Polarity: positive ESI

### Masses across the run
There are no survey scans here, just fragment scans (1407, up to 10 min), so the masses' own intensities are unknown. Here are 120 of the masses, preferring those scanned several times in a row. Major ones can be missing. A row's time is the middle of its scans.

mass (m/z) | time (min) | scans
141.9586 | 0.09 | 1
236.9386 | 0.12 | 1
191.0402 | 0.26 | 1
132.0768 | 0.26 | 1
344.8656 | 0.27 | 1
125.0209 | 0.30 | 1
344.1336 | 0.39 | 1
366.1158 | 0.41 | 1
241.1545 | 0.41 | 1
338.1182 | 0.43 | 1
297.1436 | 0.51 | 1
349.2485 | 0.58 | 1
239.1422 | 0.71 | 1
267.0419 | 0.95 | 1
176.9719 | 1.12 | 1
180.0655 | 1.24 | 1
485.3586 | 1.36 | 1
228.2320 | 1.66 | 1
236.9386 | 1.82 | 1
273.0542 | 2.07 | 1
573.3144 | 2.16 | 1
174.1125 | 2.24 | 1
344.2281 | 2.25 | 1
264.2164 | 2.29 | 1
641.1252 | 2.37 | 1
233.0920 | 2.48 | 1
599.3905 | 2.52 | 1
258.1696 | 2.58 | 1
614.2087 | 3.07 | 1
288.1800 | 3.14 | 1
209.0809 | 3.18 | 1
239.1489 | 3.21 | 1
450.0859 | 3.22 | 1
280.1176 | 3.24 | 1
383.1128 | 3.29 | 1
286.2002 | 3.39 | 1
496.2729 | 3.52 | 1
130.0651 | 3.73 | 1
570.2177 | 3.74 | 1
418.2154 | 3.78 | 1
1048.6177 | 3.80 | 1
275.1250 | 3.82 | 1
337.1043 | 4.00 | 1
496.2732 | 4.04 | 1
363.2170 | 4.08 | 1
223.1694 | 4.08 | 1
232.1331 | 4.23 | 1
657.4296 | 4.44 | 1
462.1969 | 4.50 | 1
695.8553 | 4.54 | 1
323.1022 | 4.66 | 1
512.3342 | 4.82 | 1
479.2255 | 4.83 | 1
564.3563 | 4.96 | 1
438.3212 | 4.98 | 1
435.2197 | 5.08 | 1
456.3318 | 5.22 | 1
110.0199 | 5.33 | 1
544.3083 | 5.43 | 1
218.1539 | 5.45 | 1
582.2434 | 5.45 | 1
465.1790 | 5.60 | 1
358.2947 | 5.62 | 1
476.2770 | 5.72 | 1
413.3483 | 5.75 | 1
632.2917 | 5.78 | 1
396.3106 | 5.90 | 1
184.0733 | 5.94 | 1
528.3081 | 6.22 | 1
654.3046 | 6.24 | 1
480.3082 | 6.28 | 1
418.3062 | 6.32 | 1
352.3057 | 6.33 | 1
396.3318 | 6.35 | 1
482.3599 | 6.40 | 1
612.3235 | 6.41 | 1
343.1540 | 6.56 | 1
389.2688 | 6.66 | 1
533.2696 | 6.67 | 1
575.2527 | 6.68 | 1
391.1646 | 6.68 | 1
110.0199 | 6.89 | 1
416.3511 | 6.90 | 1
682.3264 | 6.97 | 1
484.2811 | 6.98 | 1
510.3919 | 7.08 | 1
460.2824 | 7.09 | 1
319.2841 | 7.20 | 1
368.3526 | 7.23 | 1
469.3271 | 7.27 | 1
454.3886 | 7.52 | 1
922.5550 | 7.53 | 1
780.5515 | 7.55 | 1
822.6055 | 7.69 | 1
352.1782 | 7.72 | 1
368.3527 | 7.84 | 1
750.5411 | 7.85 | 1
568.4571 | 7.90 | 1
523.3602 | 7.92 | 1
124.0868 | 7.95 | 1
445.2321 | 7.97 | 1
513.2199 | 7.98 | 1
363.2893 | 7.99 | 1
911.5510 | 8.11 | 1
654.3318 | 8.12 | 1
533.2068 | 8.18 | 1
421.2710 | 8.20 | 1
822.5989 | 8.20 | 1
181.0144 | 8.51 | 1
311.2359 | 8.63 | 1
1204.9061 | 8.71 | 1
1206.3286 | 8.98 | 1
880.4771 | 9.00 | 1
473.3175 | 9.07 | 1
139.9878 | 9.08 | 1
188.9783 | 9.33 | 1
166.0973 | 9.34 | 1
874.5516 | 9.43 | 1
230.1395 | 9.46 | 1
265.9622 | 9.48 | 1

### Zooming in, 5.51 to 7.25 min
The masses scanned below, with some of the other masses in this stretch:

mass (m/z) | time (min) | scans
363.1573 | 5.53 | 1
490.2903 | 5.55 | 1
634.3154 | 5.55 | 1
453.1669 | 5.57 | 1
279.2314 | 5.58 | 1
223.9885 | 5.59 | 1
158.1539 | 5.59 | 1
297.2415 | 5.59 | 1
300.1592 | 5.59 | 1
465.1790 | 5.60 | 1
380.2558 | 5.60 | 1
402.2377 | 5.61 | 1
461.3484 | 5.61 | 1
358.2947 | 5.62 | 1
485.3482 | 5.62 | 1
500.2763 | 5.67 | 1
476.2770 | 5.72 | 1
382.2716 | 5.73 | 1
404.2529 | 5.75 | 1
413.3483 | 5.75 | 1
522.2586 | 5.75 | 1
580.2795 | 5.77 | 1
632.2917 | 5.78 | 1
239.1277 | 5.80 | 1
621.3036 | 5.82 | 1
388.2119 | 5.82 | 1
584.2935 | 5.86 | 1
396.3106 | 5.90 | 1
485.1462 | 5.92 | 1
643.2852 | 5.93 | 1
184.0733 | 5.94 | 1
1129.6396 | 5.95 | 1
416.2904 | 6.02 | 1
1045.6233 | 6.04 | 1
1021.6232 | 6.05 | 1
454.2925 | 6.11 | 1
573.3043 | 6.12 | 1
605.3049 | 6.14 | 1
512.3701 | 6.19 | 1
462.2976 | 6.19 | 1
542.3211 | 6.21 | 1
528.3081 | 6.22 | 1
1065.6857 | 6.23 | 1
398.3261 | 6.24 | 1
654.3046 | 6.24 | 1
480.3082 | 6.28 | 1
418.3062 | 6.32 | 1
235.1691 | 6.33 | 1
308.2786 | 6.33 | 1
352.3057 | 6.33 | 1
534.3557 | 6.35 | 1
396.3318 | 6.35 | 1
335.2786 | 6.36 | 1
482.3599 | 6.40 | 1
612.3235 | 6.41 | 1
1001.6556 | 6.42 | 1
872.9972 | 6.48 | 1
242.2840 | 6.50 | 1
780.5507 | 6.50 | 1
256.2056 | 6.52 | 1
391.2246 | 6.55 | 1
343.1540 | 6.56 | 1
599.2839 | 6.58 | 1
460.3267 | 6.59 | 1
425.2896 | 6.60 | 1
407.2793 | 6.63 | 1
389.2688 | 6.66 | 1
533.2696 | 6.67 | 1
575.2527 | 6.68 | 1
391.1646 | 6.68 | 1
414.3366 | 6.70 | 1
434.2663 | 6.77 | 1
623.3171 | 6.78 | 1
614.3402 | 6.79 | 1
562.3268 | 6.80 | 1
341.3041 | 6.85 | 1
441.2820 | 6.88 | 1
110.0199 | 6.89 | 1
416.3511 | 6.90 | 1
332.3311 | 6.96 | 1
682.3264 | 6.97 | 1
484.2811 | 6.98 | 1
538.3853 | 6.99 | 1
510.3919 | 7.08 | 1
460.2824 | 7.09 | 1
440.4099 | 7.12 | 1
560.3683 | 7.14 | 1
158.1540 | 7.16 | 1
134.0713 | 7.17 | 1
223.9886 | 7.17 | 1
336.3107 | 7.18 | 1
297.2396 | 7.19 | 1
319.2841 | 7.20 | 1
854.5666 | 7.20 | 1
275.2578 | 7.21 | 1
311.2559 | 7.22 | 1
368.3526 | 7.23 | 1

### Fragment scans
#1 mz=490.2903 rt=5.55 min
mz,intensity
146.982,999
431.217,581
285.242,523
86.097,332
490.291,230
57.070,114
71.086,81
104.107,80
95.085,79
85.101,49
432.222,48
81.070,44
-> A weak lead: LPC 14:0, C22H46NO7P, [M+Na]+. Confidence 0.67.
Peak formulas, by exact mass: 57.070 = C4H9+ | 71.086 = C5H11+ | 81.070 = C6H9+ | 85.101 = C6H13+ | 86.097 = C5H12N+ | 95.085 = C7H11+ | 104.107 = C5H14NO+ | 146.982 = C2H5NaO4P+ | 285.242 = C17H33O3+ | 431.217 = C19H37NaO7P+ loss of C3H9N | 490.291 = C22H46NNaO7P+ precursor

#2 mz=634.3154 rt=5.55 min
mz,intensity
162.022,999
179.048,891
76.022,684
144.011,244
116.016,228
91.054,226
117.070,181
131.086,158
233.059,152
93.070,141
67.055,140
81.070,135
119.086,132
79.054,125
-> C32H48N3O8S+; most likely C32H47N3O8S as [M+H]+. No structure assigned. Confidence 0.86. Class: Carboxylic acids and derivatives.
Peak formulas, by exact mass: 67.055 = C5H7+ | 76.022 = C2H6NS+ | 79.054 = C6H7+ | 81.070 = C6H9+ | 91.054 = C7H7+ | 93.070 = C7H9+ | 116.016 = C4H6NOS+ | 117.070 = C9H9+ | 119.086 = C9H11+ | 131.086 = C10H11+ | 144.011 = C5H6NO2S+ | 162.022 = C5H8NO3S+
Chance of each structure for C32H47N3O8S [M+H]+: 7% CCCCCCC(CCC=CC=CC=CC=CC=CC=CC(=O)O)NC(CCC(=O)NC(CS)C(=O)NCC(=O)O)C(=O)O | 6% CCCCCCCCCC=CC=CC=C(C=CC=CC=CC(=O)O)NC(CCC(=O)NC(CS)C(=O)NCC(=O)O)C(=O)O | 5% CCCCCCC(CCC=CC=CC=CC=CC=CC=CC(=O)O)N(CC(=O)O)C(=O)C(CS)NC(=O)CCC(N)C(=O)O | 3% CCCCCCCCCC=CC=CC=C(C=CC=CC=CC(=O)O)N(CC(=O)O)C(=O)C(CS)NC(=O)CCC(N)C(=O)O | 79% other

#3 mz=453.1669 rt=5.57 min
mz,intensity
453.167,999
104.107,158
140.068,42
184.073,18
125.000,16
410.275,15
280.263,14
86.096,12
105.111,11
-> Formula candidates: C19H30N2NaO7S+, score 0.17. Low-mass fragments fit 104.107 C5H14NO+, 86.096 C5H12N+.

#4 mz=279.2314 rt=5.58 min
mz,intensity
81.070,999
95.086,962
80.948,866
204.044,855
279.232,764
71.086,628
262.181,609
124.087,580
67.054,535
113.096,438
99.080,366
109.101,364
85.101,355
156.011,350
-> Ion formula probably C18H31O2+. Confidence 0.86.
Peak formulas, by exact mass: 67.054 = C5H7+ | 71.086 = C5H11+ | 81.070 = C6H9+ | 85.101 = C6H13+ | 95.086 = C7H11+ | 99.080 = C6H11O+ | 109.101 = C8H13+ | 113.096 = C7H13O+ | 279.232 = C18H31O2+ precursor

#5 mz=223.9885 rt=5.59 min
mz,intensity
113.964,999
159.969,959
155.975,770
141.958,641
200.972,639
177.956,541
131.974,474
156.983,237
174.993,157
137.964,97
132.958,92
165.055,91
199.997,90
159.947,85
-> Reads as inorganic or metal-containing ion. Confidence 0.80.

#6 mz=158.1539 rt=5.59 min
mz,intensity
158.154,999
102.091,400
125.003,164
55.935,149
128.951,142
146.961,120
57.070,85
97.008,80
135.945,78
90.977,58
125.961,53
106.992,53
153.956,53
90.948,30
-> C9H20NO+; most likely C9H19NO as [M+H]+. No structure assigned.

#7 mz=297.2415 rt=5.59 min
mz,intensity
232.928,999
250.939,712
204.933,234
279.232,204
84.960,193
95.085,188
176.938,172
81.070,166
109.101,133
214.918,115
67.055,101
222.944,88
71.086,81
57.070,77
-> The ion is C18H33O3+. Some main peaks are unassigned, so the spectrum may be mixed.

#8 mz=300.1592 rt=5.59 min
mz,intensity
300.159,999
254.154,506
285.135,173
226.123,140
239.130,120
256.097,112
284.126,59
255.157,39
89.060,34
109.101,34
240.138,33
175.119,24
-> Ion formula probably C18H22NO3+. This scan alone may not settle the call. Confidence 0.74.
Peak formulas, by exact mass: 109.101 = C8H13+ | 226.123 = C15H16NO+ loss of C3H6O2 | 239.130 = C16H17NO+• | 240.138 = C16H18NO+ loss of C2H4O2 | 254.154 = C17H20NO+ loss of CH2O2 | 256.097 = C15H14NO3+ loss of C3H8 | 285.135 = C17H19NO3+• | 300.159 = C18H22NO3+ precursor

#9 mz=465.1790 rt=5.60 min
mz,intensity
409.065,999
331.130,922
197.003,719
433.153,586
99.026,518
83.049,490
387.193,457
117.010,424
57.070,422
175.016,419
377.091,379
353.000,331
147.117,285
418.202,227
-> Ion formula probably C20H35O8P2+. Another ion of the same compound would help confirm this.

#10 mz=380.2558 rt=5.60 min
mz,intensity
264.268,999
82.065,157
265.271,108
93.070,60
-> SPBP 18:1;O2, C18H38NO5P, [M+H]+ (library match). The places of the oxygens and of any double bond are not determined. Belongs to sphingoid base phosphate.
Peak formulas, by exact mass: 82.065 = C5H8N+ | 93.070 = C7H9+

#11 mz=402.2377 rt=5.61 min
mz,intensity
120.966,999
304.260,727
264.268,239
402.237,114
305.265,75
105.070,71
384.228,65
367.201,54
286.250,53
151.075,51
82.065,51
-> Comes out with scan 10, and together they fit one molecule, C18H38NO5P, as [M+H]+ there and [M+Na]+ here. The ion is then C18H38NNaO5P+.

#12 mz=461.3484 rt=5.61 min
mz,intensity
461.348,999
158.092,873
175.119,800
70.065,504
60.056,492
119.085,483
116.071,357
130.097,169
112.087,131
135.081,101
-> C26H45N4O3+; most likely C26H44N4O3 as [M+H]+. No structure assigned. Confidence 0.97. Class: Carboxylic acids and derivatives.
Peak formulas, by exact mass: 70.065 = C4H8N+ | 112.087 = C5H10N3+ | 116.071 = C5H10NO2+ | 119.085 = C9H11+ | 130.097 = C5H12N3O+ | 135.081 = C9H11O+ | 158.092 = C6H12N3O2+ | 175.119 = C6H15N4O2+ | 461.348 = C26H45N4O3+ precursor

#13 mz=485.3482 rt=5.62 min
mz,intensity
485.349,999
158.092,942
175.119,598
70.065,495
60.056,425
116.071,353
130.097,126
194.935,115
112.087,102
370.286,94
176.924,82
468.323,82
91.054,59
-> C28H45N4O3+; most likely C28H44N4O3 as [M+H]+. No structure assigned. Confidence 0.98. Class: Carboxylic acids and derivatives.
Peak formulas, by exact mass: 70.065 = C4H8N+ | 91.054 = C7H7+ | 112.087 = C5H10N3+ | 116.071 = C5H10NO2+ | 130.097 = C5H12N3O+ | 158.092 = C6H12N3O2+ | 175.119 = C6H15N4O2+ | 370.286 = C23H36N3O+ | 468.323 = C28H42N3O3+ loss of NH3 | 485.349 = C28H45N4O3+ precursor

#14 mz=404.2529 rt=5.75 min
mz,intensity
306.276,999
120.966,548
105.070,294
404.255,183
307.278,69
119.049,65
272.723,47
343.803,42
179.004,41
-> Lipid SPBP 18:0;O2 (C18H40NO5P, [M+Na]+); chains and positions are not fixed. Confidence 0.96.
Peak formulas, by exact mass: 105.070 = C8H9+ | 119.049 = C8H7O+ | 306.276 = C18H37NNaO+ loss of H3PO4 | 404.255 = C18H40NNaO5P+ precursor

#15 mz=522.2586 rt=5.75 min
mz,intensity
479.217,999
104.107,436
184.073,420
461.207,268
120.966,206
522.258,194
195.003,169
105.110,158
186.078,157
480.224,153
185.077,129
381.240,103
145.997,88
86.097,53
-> The ion is C25H42NNaO7P+. Confidence 0.97.
Peak formulas, by exact mass: 86.097 = C5H12N+ | 104.107 = C5H14NO+ | 145.997 = C2H6NNaO3P+ | 195.003 = C3H9NaO6P+ | 461.207 = C23H35NaO6P+ loss of C2H7NO | 479.217 = C23H37NaO7P+ loss of C2H5N | 480.224 = C23H38NaO7P+• | 522.258 = C25H42NNaO7P+ precursor

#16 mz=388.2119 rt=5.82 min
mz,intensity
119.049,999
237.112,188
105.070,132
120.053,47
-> Ion formula probably C22H30NO5+. Confidence 0.83.
Peak formulas, by exact mass: 105.070 = C8H9+ | 119.049 = C8H7O+ | 237.112 = C13H17O4+

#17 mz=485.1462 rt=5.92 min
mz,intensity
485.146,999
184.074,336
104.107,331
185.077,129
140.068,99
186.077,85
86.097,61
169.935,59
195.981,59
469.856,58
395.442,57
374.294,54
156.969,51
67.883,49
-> Low-mass fragments fit 104.107 C5H14NO+, 86.097 C5H12N+.

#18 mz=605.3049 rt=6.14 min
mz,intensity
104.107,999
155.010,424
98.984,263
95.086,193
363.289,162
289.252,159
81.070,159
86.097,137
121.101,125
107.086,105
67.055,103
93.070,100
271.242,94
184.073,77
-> Low-mass fragments fit 121.101 C9H13+, 107.086 C8H11+, 104.107 C5H14NO+, 95.086 C7H11+, 93.070 C7H9+, 86.097 C5H12N+, 81.070 C6H9+, 67.055 C5H7+.

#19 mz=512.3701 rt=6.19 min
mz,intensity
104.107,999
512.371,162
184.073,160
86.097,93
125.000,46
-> The ion is C25H55NO7P+. Confidence 0.99. Class: Glycerophospholipids.
Peak formulas, by exact mass: 86.097 = C5H12N+ | 104.107 = C5H14NO+ | 125.000 = C2H6O4P+ | 184.073 = C5H15NO4P+ | 512.371 = C25H55NO7P+ precursor

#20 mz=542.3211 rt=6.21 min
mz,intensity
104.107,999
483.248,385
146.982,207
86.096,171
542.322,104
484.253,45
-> The ion is C26H50NNaO7P+. Confidence 0.99. Class: Glycerophospholipids.
Peak formulas, by exact mass: 86.096 = C5H12N+ | 104.107 = C5H14NO+ | 146.982 = C2H5NaO4P+ | 483.248 = C23H41NaO7P+ loss of C3H9N | 542.322 = C26H50NNaO7P+ precursor

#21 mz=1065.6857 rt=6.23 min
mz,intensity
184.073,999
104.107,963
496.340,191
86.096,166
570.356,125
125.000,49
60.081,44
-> Lipid LPC 18:1 (C26H52NO7P, [2M+Na]+); chains and positions are not fixed. Another ion of the same compound would help confirm this. Confidence 0.91.
Peak formulas, by exact mass: 60.081 = C3H10N+ | 86.096 = C5H12N+ | 104.107 = C5H14NO+

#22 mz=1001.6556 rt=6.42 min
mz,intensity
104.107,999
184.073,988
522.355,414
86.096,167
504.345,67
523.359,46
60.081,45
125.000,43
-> Low-mass fragments fit 104.107 C5H14NO+, 86.096 C5H12N+.

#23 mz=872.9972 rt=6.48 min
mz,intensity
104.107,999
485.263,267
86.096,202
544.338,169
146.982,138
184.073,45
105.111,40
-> Low-mass fragments fit 104.107 C5H14NO+, 86.096 C5H12N+.

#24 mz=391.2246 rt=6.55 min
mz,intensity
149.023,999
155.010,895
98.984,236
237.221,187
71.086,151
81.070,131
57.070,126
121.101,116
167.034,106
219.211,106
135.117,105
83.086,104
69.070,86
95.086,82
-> Ion formula probably C19H36O6P+. Confidence 0.56.
Peak formulas, by exact mass: 57.070 = C4H9+ | 69.070 = C5H9+ | 71.086 = C5H11+ | 81.070 = C6H9+ | 83.086 = C6H11+ | 95.086 = C7H11+ | 98.984 = H4O4P+ | 121.101 = C9H13+ | 135.117 = C10H15+ | 149.023 = C8H5O3+ | 155.010 = C3H8O5P+ | 219.211 = C16H27+ | 237.221 = C16H29O+

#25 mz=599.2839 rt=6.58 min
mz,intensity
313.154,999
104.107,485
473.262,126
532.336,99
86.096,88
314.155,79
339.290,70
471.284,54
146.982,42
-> C34H39N4O6+; most likely C34H38N4O6 as [M+H]+. No structure assigned. Confidence 0.84. Class: Tetrapyrroles and derivatives.
Peak formulas, by exact mass: 86.096 = C5H12N+ | 104.107 = C5H14NO+ | 313.154 = C18H21N2O3+
Chance of each structure for C34H38N4O6 [M+H]+: 21% C=CC1=C(C)C(=Cc2[nH]c(Cc3[nH]c(C=C4NC(=O)C(C)=C4C=C)c(C)c3CCC(=O)O)c(CCC(=O)OC)c2C)NC1=O | 7% C=CC1=C(C)C(=Cc2[nH]c(Cc3[nH]c(C=C4NC(=O)C(C)=C4C=C)c(C)c3CCC(=O)OC)c(CCC(=O)O)c2C)NC1=O | 7% C=CC1=C(C)C(=O)NC1=Cc1[nH]c(Cc2[nH]c(C=C3NC(=O)C(C)=C3C=C)c(C)c2CCC(=O)OC)c(CCC(=O)O)c1C | 6% COc1cc(-c2ccc(N(C)CCN(C)c3ccc(-c4cc(OC)c(C(C)=O)c(OC)c4)nc3)cn2)cc(OC)c1C(C)=O | 4% C=CC1=C(C)C(=Cc2[nH]c(Cc3[nH]c(C=C4NC(=O)C(C=C)=C4C)c(C)c3CCC(=O)OC)c(CCC(=O)O)c2C)NC1=O | 55% other

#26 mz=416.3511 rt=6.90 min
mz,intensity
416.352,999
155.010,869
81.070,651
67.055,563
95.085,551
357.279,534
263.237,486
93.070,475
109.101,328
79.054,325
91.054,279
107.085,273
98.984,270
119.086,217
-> C27H46NO2+; most likely C27H46NO2 as [M]+. No structure assigned. Confidence 0.86.
Peak formulas, by exact mass: 67.055 = C5H7+ | 79.054 = C6H7+ | 81.070 = C6H9+ | 91.054 = C7H7+ | 93.070 = C7H9+ | 95.085 = C7H11+ | 107.085 = C8H11+ | 109.101 = C8H13+ | 119.086 = C9H11+ | 263.237 = C18H31O+ | 357.279 = C24H37O2+ loss of C3H9N | 416.352 = C27H46NO2+ precursor

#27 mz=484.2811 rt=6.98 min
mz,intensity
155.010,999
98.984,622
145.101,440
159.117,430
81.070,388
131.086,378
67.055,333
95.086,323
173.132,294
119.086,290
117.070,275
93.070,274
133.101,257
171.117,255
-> Formula candidates: C25H43NO6P+, score 0.72. Top candidate: [M+H]+ of C25H42NO6P. If C25H43NO6P+: assigned ions: 173.132 C13H17+, 171.117 C13H15+, 159.117 C12H15+, 155.010 C3H8O5P+, 145.101 C11H13+, 133.101 C10H13+, 131.086 C10H11+, 119.086 C9H11+, 117.070 C9H9+, 98.984 H4O4P+, 95.086 C7H11+, 93.070 C7H9+, 81.070 C6H9+, 67.055 C5H7+.

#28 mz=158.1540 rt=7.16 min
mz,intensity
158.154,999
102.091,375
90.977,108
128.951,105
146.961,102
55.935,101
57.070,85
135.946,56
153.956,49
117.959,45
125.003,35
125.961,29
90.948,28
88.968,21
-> C9H20NO+; most likely C9H19NO as [M+H]+. No structure assigned.

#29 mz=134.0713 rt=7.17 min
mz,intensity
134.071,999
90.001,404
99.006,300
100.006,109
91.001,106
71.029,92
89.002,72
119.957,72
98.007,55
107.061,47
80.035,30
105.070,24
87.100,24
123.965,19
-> The ion is C7H8N3+. This scan alone may not settle the call.

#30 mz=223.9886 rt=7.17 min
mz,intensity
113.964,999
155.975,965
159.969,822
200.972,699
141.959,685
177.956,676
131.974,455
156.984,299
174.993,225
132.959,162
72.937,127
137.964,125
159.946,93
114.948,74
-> Reads as inorganic or metal-containing ion. Confidence 0.80.

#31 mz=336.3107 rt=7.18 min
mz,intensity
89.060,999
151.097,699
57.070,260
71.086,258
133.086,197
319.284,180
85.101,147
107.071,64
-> [M+NH4]+ of C18H38O4; a weak lead is Triethylene Glycol Monododecyl Ether, CCCCCCCCCCCCOCCOCCOCCO or something close to it. Confidence 0.69.
Peak formulas, by exact mass: 57.070 = C4H9+ | 71.086 = C5H11+ | 85.101 = C6H13+ | 107.071 = C4H11O3+ | 151.097 = C6H15O4+ | 319.284 = C18H39O4+ loss of NH3

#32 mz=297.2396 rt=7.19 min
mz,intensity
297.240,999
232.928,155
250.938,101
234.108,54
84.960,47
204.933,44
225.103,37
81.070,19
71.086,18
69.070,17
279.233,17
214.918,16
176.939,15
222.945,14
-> The ion is C16H34NaO3+. Another ion of the same compound would help confirm this.

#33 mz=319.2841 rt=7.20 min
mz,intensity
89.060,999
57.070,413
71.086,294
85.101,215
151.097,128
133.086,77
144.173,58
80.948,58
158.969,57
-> Elutes with scan 31, and together they fit one molecule, C18H38O4, as [M+NH4]+ there and [M+H]+ here. Level 2: Triethylene Glycol Monododecyl Ether | C18H38O4 | [M+H]+ | C(CC)CCCCCCCCCOCCOCCOCCO Chain, branch and double-bond positions are not determined.
Peak formulas, by exact mass: 57.070 = C4H9+ | 71.086 = C5H11+ | 85.101 = C6H13+ | 151.097 = C6H15O4+

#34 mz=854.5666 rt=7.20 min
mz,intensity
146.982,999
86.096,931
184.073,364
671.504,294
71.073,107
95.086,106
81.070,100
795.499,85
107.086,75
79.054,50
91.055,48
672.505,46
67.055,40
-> A weak lead: PC 40:7, C48H82NO8P, [M+Na]+. Confidence 0.59.
Peak formulas, by exact mass: 67.055 = C5H7+ | 79.054 = C6H7+ | 81.070 = C6H9+ | 86.096 = C5H12N+ | 91.055 = C7H7+ | 95.086 = C7H11+ | 107.086 = C8H11+ | 146.982 = C2H5NaO4P+ | 671.504 = C45H67O4+

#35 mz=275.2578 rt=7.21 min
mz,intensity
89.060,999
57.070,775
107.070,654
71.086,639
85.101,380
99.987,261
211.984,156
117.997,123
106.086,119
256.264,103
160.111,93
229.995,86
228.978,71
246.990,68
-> [M+H]+ of C16H34O3; a weak lead is 2-(2-dodecoxyethoxy)ethanol, CCCCCCCCCCCCOCCOCCO or something close to it. Confidence 0.67. Class: Organooxygen compounds.
Peak formulas, by exact mass: 57.070 = C4H9+ | 71.086 = C5H11+ | 85.101 = C6H13+ | 107.070 = C4H11O3+

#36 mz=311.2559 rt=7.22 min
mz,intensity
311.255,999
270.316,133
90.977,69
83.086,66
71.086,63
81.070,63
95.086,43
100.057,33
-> Low-mass fragments fit 95.086 C7H11+, 83.086 C6H11+, 81.070 C6H9+, 71.086 C5H11+.

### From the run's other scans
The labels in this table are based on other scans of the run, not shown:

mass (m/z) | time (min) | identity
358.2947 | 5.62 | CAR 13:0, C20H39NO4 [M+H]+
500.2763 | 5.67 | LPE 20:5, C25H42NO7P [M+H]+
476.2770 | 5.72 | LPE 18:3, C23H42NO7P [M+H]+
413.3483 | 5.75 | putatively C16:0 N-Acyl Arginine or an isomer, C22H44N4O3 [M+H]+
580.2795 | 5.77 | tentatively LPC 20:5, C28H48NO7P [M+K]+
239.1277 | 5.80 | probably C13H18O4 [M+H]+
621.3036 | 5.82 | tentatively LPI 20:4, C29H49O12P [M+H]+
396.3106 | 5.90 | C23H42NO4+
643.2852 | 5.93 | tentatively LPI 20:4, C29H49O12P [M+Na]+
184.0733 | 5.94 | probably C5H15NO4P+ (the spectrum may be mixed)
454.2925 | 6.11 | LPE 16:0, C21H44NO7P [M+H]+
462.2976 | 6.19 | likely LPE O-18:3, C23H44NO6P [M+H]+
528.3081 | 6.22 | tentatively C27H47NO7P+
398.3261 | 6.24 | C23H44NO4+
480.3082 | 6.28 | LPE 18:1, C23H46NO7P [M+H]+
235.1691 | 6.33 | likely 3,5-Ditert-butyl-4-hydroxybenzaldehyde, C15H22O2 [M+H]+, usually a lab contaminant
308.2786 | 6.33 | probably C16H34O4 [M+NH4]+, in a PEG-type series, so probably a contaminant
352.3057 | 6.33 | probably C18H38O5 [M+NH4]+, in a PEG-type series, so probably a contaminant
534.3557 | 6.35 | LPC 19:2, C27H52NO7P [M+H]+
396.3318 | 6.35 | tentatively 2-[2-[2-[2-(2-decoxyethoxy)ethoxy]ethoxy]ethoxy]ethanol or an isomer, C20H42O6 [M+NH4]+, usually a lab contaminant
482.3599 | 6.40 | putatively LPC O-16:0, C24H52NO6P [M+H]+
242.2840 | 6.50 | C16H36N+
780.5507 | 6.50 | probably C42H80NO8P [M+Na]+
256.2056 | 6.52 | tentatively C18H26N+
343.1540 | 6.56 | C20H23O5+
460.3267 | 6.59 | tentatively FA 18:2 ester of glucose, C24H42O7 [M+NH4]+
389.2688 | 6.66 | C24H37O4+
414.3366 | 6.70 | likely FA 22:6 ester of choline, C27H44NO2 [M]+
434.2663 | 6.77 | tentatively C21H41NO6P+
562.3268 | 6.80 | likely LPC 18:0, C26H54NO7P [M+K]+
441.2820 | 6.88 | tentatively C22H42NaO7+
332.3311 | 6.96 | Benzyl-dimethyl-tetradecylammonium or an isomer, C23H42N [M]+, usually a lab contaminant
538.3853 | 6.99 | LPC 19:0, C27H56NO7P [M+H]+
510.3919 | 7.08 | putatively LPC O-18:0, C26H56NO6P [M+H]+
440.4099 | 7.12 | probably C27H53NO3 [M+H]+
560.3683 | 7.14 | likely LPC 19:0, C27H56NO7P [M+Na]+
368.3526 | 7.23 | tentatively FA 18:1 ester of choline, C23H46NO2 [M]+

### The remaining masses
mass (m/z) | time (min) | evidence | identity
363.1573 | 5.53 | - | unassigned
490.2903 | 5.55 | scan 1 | tentatively LPC 14:0, C22H46NO7P [M+Na]+
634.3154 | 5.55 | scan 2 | probably C32H47N3O8S [M+H]+
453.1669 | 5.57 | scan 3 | unassigned
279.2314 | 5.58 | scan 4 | tentatively C18H31O2+
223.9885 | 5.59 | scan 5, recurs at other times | probably an inorganic or metal-containing ion (perhaps background, or a peak's tail)
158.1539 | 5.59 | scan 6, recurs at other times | probably C9H19NO [M+H]+ (perhaps background, or a peak's tail)
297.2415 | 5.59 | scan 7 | probably C18H33O3+ (the spectrum may be mixed)
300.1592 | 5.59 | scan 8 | tentatively C18H22NO3+
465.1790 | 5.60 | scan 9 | tentatively C20H35O8P2+
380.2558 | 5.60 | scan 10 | putatively SPBP 18:1;O2, C18H38NO5P [M+H]+
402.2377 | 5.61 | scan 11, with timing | probably [M+Na]+ of the molecule that gives 380.2558 (putatively SPBP 18:1;O2)
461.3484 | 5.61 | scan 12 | probably C26H44N4O3 [M+H]+
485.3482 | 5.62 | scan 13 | probably C28H44N4O3 [M+H]+
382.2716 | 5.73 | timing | probably [M+H]+ of the molecule that gives 404.2529 (SPBP 18:0;O2)
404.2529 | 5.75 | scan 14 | SPBP 18:0;O2, C18H40NO5P [M+Na]+
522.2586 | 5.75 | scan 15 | C25H42NNaO7P+
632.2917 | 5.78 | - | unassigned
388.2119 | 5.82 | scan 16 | tentatively C22H30NO5+
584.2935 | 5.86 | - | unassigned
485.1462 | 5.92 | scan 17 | unassigned
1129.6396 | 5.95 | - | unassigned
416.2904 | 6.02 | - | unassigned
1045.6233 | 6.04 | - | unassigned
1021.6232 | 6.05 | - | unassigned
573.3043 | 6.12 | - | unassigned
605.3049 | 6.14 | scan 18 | unassigned
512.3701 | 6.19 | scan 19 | C25H55NO7P+
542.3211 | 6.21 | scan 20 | C26H50NNaO7P+
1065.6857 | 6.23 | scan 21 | likely LPC 18:1, C26H52NO7P [2M+Na]+
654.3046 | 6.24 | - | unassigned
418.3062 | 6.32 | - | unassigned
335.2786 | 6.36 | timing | probably [M+H]+ of the molecule that gives 352.3057 (C18H38O5), in a PEG-type series, so probably a contaminant
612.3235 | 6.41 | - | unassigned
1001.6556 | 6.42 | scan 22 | unassigned
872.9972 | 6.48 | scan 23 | unassigned
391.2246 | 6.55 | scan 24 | tentatively C19H36O6P+
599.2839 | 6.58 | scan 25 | probably C34H38N4O6 [M+H]+
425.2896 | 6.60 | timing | probably [M+H-H2O]+ of the molecule that gives 460.3267 (tentatively FA 18:2 ester of glucose)
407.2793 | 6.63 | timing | probably [M+H-2H2O]+ of the molecule that gives 460.3267 (tentatively FA 18:2 ester of glucose)
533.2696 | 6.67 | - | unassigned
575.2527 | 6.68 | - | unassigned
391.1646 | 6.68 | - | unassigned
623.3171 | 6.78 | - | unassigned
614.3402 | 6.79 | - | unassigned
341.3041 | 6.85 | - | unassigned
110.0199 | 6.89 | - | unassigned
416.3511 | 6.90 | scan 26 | probably C27H46NO2 [M]+
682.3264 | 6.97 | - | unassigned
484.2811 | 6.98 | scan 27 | unassigned
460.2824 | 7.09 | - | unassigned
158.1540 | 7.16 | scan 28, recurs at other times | probably C9H19NO [M+H]+ (perhaps background, or a peak's tail)
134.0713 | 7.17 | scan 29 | probably C7H8N3+
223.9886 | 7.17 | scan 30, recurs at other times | probably an inorganic or metal-containing ion (perhaps background, or a peak's tail)
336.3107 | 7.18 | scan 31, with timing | probably [M+NH4]+ of the molecule that gives 319.2841 (putatively Triethylene Glycol Monododecyl Ether or an isomer), usually a lab contaminant
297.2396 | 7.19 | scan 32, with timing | probably [M+Na]+ of the molecule that gives 275.2578 (tentatively 2-(2-dodecoxyethoxy)ethanol or an isomer), usually a lab contaminant
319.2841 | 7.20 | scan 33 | putatively Triethylene Glycol Monododecyl Ether or an isomer, C18H38O4 [M+H]+, usually a lab contaminant
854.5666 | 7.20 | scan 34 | tentatively PC 40:7, C48H82NO8P [M+Na]+
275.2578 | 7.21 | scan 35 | tentatively 2-(2-dodecoxyethoxy)ethanol or an isomer, C16H34O3 [M+H]+, usually a lab contaminant
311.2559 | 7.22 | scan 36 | unassigned

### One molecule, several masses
- At 5.60 min, 2 masses probably come from one molecule, putatively SPBP 18:1;O2 (C18H38NO5P): 380.2558 [M+H]+ and 402.2377 [M+Na]+.
- At 5.75 min, 2 masses probably come from one molecule, SPBP 18:0;O2 (C18H40NO5P): 404.2529 [M+Na]+ and 382.2716 [M+H]+.
- At 6.33 min, 2 masses probably come from one molecule, C18H38O5, in a PEG-type series, so probably a contaminant: 352.3057 [M+NH4]+ and 335.2786 [M+H]+.
- At 6.59 min, 3 masses probably come from one molecule, tentatively FA 18:2 ester of glucose (C24H42O7): 460.3267 [M+NH4]+, 425.2896 [M+H-H2O]+ and 407.2793 [M+H-2H2O]+.
- At 7.20 min, 2 masses probably come from one molecule, putatively Triethylene Glycol Monododecyl Ether or an isomer (C18H38O4), usually a lab contaminant: 319.2841 [M+H]+ and 336.3107 [M+NH4]+.
- At 7.21 min, 2 masses probably come from one molecule, tentatively 2-(2-dodecoxyethoxy)ethanol or an isomer (C16H34O3), usually a lab contaminant: 275.2578 [M+H]+ and 297.2396 [M+Na]+.